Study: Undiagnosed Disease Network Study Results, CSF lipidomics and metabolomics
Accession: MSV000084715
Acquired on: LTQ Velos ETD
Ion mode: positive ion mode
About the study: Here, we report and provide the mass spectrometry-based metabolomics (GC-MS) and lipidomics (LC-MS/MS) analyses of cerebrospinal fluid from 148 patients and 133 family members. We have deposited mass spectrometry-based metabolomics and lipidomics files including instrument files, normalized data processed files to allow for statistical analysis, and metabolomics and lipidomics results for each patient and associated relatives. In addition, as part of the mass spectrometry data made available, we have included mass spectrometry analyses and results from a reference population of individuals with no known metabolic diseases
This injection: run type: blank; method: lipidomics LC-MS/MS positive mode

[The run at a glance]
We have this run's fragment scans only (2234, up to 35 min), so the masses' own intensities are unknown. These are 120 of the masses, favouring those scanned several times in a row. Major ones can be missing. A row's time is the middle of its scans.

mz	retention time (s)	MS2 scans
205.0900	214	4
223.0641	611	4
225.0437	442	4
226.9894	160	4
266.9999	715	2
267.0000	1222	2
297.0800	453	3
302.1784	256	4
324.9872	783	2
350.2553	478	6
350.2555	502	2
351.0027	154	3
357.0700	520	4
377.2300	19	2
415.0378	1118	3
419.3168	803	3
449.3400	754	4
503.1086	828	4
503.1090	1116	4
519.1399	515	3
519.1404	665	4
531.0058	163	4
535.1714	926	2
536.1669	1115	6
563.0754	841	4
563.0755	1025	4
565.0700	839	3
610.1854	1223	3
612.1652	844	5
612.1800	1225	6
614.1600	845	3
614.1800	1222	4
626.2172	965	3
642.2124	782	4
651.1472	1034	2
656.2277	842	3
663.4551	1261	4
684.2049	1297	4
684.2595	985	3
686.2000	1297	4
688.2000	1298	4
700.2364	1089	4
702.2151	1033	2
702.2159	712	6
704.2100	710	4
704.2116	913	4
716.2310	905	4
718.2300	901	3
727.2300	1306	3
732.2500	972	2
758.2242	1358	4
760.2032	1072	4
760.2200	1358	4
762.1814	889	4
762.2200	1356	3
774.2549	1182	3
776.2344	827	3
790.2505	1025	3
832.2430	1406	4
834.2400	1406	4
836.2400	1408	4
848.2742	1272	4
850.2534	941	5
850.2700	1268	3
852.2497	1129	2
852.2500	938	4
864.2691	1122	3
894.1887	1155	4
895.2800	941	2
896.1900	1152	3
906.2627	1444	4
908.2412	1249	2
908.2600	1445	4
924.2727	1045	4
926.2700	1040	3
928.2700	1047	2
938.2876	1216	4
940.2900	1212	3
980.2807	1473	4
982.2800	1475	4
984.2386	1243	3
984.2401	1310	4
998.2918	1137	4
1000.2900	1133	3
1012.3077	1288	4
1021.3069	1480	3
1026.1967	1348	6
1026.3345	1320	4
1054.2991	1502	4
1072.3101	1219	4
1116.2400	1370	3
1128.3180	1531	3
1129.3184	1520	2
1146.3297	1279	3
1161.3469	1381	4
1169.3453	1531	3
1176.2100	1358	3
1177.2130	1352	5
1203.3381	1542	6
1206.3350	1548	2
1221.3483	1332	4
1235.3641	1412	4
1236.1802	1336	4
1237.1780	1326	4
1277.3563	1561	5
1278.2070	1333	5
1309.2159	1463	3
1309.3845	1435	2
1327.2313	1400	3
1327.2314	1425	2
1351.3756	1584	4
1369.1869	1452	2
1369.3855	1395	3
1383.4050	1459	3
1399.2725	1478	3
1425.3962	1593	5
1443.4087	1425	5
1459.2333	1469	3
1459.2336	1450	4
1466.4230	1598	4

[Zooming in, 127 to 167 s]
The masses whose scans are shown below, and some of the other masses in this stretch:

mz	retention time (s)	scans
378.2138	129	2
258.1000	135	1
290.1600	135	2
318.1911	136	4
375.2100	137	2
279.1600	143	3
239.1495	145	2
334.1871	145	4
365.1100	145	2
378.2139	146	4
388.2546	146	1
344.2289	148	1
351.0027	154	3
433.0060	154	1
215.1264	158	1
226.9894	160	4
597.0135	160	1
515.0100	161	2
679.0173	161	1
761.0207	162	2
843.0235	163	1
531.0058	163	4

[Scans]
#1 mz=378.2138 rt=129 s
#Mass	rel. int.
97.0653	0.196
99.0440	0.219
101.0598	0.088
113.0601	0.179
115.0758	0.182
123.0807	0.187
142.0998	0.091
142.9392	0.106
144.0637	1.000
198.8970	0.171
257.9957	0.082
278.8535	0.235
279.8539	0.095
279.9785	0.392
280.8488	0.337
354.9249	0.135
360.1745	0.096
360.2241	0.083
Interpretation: Tentative composition C17H32NO8+. A better scan would help confirm this.

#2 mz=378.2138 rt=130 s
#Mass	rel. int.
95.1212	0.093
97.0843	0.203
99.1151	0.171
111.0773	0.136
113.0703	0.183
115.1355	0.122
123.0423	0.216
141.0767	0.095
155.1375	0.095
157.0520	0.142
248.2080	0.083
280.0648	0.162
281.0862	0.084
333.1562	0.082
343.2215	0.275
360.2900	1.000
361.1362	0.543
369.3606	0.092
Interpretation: Tentative composition C17H32NO8+. A better scan would help confirm this. Much of the strong signal is not assigned to this ion.

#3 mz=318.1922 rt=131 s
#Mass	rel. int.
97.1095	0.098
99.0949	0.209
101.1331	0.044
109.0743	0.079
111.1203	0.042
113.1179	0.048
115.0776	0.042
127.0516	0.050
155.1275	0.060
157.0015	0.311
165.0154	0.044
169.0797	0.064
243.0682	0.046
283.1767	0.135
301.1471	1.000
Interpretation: Composition C15H28NO6+; not identified further. A better scan would help confirm this. Much of the strong signal is not assigned to this ion.

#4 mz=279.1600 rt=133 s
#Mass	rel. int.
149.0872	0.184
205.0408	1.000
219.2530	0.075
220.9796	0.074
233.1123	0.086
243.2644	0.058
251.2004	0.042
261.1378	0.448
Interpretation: Tentative composition C16H23O4+. A better scan would help confirm this. Much of the strong signal is not assigned to this ion.

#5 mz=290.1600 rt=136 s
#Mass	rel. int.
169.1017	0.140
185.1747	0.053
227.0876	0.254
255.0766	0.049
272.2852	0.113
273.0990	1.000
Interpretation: Composition C13H24NO6+; not identified further. A better scan would help confirm this. Much of the strong signal is not assigned to this ion.

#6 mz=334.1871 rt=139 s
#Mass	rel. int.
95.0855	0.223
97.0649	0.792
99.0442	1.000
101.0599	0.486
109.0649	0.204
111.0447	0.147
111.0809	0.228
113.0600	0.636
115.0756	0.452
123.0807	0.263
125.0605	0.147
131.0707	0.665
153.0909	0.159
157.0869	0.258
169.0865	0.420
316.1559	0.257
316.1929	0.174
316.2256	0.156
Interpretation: C15H28NO7+; most likely C15H24O7 as [M+NH4]+. No structure assigned. A better scan would help confirm this. (p = 0.73)

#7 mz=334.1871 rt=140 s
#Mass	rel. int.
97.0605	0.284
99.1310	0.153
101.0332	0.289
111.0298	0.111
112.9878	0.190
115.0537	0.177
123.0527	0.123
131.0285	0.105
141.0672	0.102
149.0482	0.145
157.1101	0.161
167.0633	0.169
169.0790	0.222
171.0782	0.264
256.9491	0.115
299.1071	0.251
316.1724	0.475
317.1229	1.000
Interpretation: Composition C15H28NO7+; not identified further. A better scan would help confirm this. Much of the strong signal is not assigned to this ion.

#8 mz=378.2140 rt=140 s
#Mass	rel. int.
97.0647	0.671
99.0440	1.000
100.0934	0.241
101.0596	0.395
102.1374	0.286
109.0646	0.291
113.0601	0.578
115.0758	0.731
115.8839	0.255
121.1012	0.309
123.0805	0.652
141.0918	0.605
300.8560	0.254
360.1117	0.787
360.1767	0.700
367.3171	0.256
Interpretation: Tentative composition C17H32NO8+. A better scan would help confirm this. (p = 0.72)

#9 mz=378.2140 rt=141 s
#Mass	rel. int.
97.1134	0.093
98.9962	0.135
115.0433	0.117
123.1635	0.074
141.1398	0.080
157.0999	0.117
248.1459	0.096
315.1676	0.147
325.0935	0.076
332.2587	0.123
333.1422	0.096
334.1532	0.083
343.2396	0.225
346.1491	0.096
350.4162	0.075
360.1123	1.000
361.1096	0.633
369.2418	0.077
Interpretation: Tentative composition C17H32NO8+. A better scan would help confirm this.

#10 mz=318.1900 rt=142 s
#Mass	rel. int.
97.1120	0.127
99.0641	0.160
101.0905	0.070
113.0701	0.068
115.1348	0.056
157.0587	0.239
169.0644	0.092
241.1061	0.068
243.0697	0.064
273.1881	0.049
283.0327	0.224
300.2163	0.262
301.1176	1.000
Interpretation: Composition C15H28NO6+; not identified further. A better scan would help confirm this. Much of the strong signal is not assigned to this ion.

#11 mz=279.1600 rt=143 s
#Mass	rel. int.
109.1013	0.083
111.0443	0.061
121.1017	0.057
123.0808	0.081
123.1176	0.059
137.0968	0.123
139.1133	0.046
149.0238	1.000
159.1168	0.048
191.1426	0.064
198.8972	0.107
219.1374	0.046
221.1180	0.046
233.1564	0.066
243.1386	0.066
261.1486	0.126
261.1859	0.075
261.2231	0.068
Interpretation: Losses from the precursor: H2O to 261.1486. Fragments: 261.1486 C16H21O3+, 149.0238 C8H5O3+. C16H23O4+; most likely C16H22O4 as [M+H]+. No structure assigned. (p = 1.00).
Possible structures for C16H22O4 [M+H]+ (probability): Octyl hydrogen phthalate, CCCCCCCCOC(=O)c1ccccc1C(=O)O, p=0.13; Dibutyl phthalate, CCCCOC(=O)c1ccccc1C(=O)OCCCC, p=0.04; not listed, p=0.83

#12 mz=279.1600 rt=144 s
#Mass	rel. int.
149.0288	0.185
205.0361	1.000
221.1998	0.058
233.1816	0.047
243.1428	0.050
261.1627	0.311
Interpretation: Composition C16H23O4+; not identified further. A better scan would help confirm this. Much of the strong signal is not assigned to this ion.

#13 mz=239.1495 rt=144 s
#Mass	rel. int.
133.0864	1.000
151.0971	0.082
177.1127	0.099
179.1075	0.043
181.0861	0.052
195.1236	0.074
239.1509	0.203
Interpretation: Assigned ions: 177.1127 C8H17O4+, 133.0864 C6H13O3+. [M+H]+ of C10H22O6, probably pentaethylene glycol, OCCOCCOCCOCCOCCO. (p = 0.89). Class: Organooxygen compounds.
Possible structures for C10H22O6 [M+H]+ (probability): pentaethylene glycol, OCCOCCOCCOCCOCCO, p=0.89; not listed, p=0.11

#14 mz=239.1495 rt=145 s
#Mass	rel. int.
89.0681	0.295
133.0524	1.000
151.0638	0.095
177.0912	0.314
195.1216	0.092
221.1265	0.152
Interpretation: Composition C10H23O6+; not identified further. A better scan would help confirm this. Much of the strong signal is not assigned to this ion.

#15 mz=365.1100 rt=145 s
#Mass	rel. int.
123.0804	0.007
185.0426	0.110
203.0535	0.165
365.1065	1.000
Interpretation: Formula candidates: C18H16F3N2O3+ 0.19; C21H15F2N2O2+ 0.08.

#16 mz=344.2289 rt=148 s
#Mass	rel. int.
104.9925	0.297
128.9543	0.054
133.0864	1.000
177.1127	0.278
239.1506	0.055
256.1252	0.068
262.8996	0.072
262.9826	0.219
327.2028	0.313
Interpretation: Losses from the precursor: NH3 to 327.2028. [M+NH4]+ of C14H30O8, probably heptaethylene glycol, OCCOCCOCCOCCOCCOCCOCCO. A better scan would help confirm this. (p = 0.86).
Possible structures for C14H30O8 [M+NH4]+ (probability): heptaethylene glycol, OCCOCCOCCOCCOCCOCCOCCO, p=0.86; not listed, p=0.14

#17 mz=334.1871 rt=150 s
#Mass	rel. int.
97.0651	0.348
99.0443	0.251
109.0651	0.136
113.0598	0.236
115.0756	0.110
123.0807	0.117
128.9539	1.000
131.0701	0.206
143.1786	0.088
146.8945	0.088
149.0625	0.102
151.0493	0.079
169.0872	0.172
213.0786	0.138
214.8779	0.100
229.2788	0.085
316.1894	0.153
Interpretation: C15H28NO7+; most likely C15H24O7 as [M+NH4]+. No structure assigned. A better scan would help confirm this. (p = 0.75)

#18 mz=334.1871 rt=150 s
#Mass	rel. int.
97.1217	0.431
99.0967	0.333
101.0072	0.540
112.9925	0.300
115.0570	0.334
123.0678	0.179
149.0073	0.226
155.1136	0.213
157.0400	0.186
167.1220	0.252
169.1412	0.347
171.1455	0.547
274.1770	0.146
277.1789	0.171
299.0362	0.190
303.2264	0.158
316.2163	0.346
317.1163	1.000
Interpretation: Composition C15H28NO7+; not identified further. A better scan would help confirm this.

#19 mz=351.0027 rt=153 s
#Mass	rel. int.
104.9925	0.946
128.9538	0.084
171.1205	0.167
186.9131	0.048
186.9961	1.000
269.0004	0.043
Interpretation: Likely salt cluster ion: C8H12O8Na5+. (p = 0.97)

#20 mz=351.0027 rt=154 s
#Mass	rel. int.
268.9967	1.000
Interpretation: Likely salt cluster ion: C8H12O8Na5+. A better scan would help confirm this. (p = 0.95)

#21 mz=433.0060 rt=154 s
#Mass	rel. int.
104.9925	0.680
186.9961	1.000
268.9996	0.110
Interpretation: Likely salt cluster ion: C10H15O10Na6+. (p = 0.87)

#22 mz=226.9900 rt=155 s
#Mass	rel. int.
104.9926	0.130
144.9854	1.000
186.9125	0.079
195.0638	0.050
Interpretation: Likely salt cluster ion: C4H7O5Na4+. (p = 0.97)

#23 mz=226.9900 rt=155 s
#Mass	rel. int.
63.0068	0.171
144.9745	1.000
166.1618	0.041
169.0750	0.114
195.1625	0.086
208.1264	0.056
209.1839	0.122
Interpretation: Likely salt cluster ion: C4H7O5Na4+. A better scan would help confirm this. (p = 0.95)

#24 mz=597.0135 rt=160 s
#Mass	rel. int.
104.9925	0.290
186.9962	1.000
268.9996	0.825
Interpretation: Likely salt cluster ion: C14H21O14Na8+. (p = 0.94)

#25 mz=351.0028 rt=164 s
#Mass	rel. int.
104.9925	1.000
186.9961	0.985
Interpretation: Likely salt cluster ion: C8H12O8Na5+. (p = 0.97)

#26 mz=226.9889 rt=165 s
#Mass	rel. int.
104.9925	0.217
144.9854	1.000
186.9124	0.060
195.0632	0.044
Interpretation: Likely salt cluster ion: C4H7O5Na4+. (p = 0.97)

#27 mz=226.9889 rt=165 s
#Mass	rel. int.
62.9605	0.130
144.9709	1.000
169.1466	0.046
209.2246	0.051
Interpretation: Likely salt cluster ion: C4H7O5Na4+. A better scan would help confirm this. (p = 0.95)

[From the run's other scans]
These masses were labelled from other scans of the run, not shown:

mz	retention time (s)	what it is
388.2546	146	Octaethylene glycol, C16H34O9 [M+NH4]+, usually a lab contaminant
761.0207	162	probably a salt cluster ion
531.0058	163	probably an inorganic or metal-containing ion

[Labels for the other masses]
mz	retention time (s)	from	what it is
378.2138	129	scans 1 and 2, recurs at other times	tentatively C17H32NO8+ (perhaps background, or a peak's tail)
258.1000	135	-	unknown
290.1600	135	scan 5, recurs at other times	probably C13H24NO6+ (the spectrum may be mixed) (perhaps background, or a peak's tail)
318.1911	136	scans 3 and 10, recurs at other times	probably C15H28NO6+ (the spectrum may be mixed) (perhaps background, or a peak's tail)
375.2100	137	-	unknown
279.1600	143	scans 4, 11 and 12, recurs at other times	probably C16H22O4 [M+H]+ (perhaps background, or a peak's tail)
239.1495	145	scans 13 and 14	likely pentaethylene glycol, C10H22O6 [M+H]+, usually a lab contaminant
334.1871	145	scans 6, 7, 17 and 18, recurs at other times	probably C15H24O7 [M+NH4]+ (perhaps background, or a peak's tail)
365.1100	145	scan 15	unknown
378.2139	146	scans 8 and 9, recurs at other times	tentatively C17H32NO8+ (perhaps background, or a peak's tail)
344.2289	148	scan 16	likely heptaethylene glycol, C14H30O8 [M+NH4]+, usually a lab contaminant
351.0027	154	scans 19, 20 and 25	probably a salt cluster ion
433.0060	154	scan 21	probably a salt cluster ion
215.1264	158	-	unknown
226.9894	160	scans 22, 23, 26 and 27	probably a salt cluster ion
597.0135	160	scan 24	probably a salt cluster ion
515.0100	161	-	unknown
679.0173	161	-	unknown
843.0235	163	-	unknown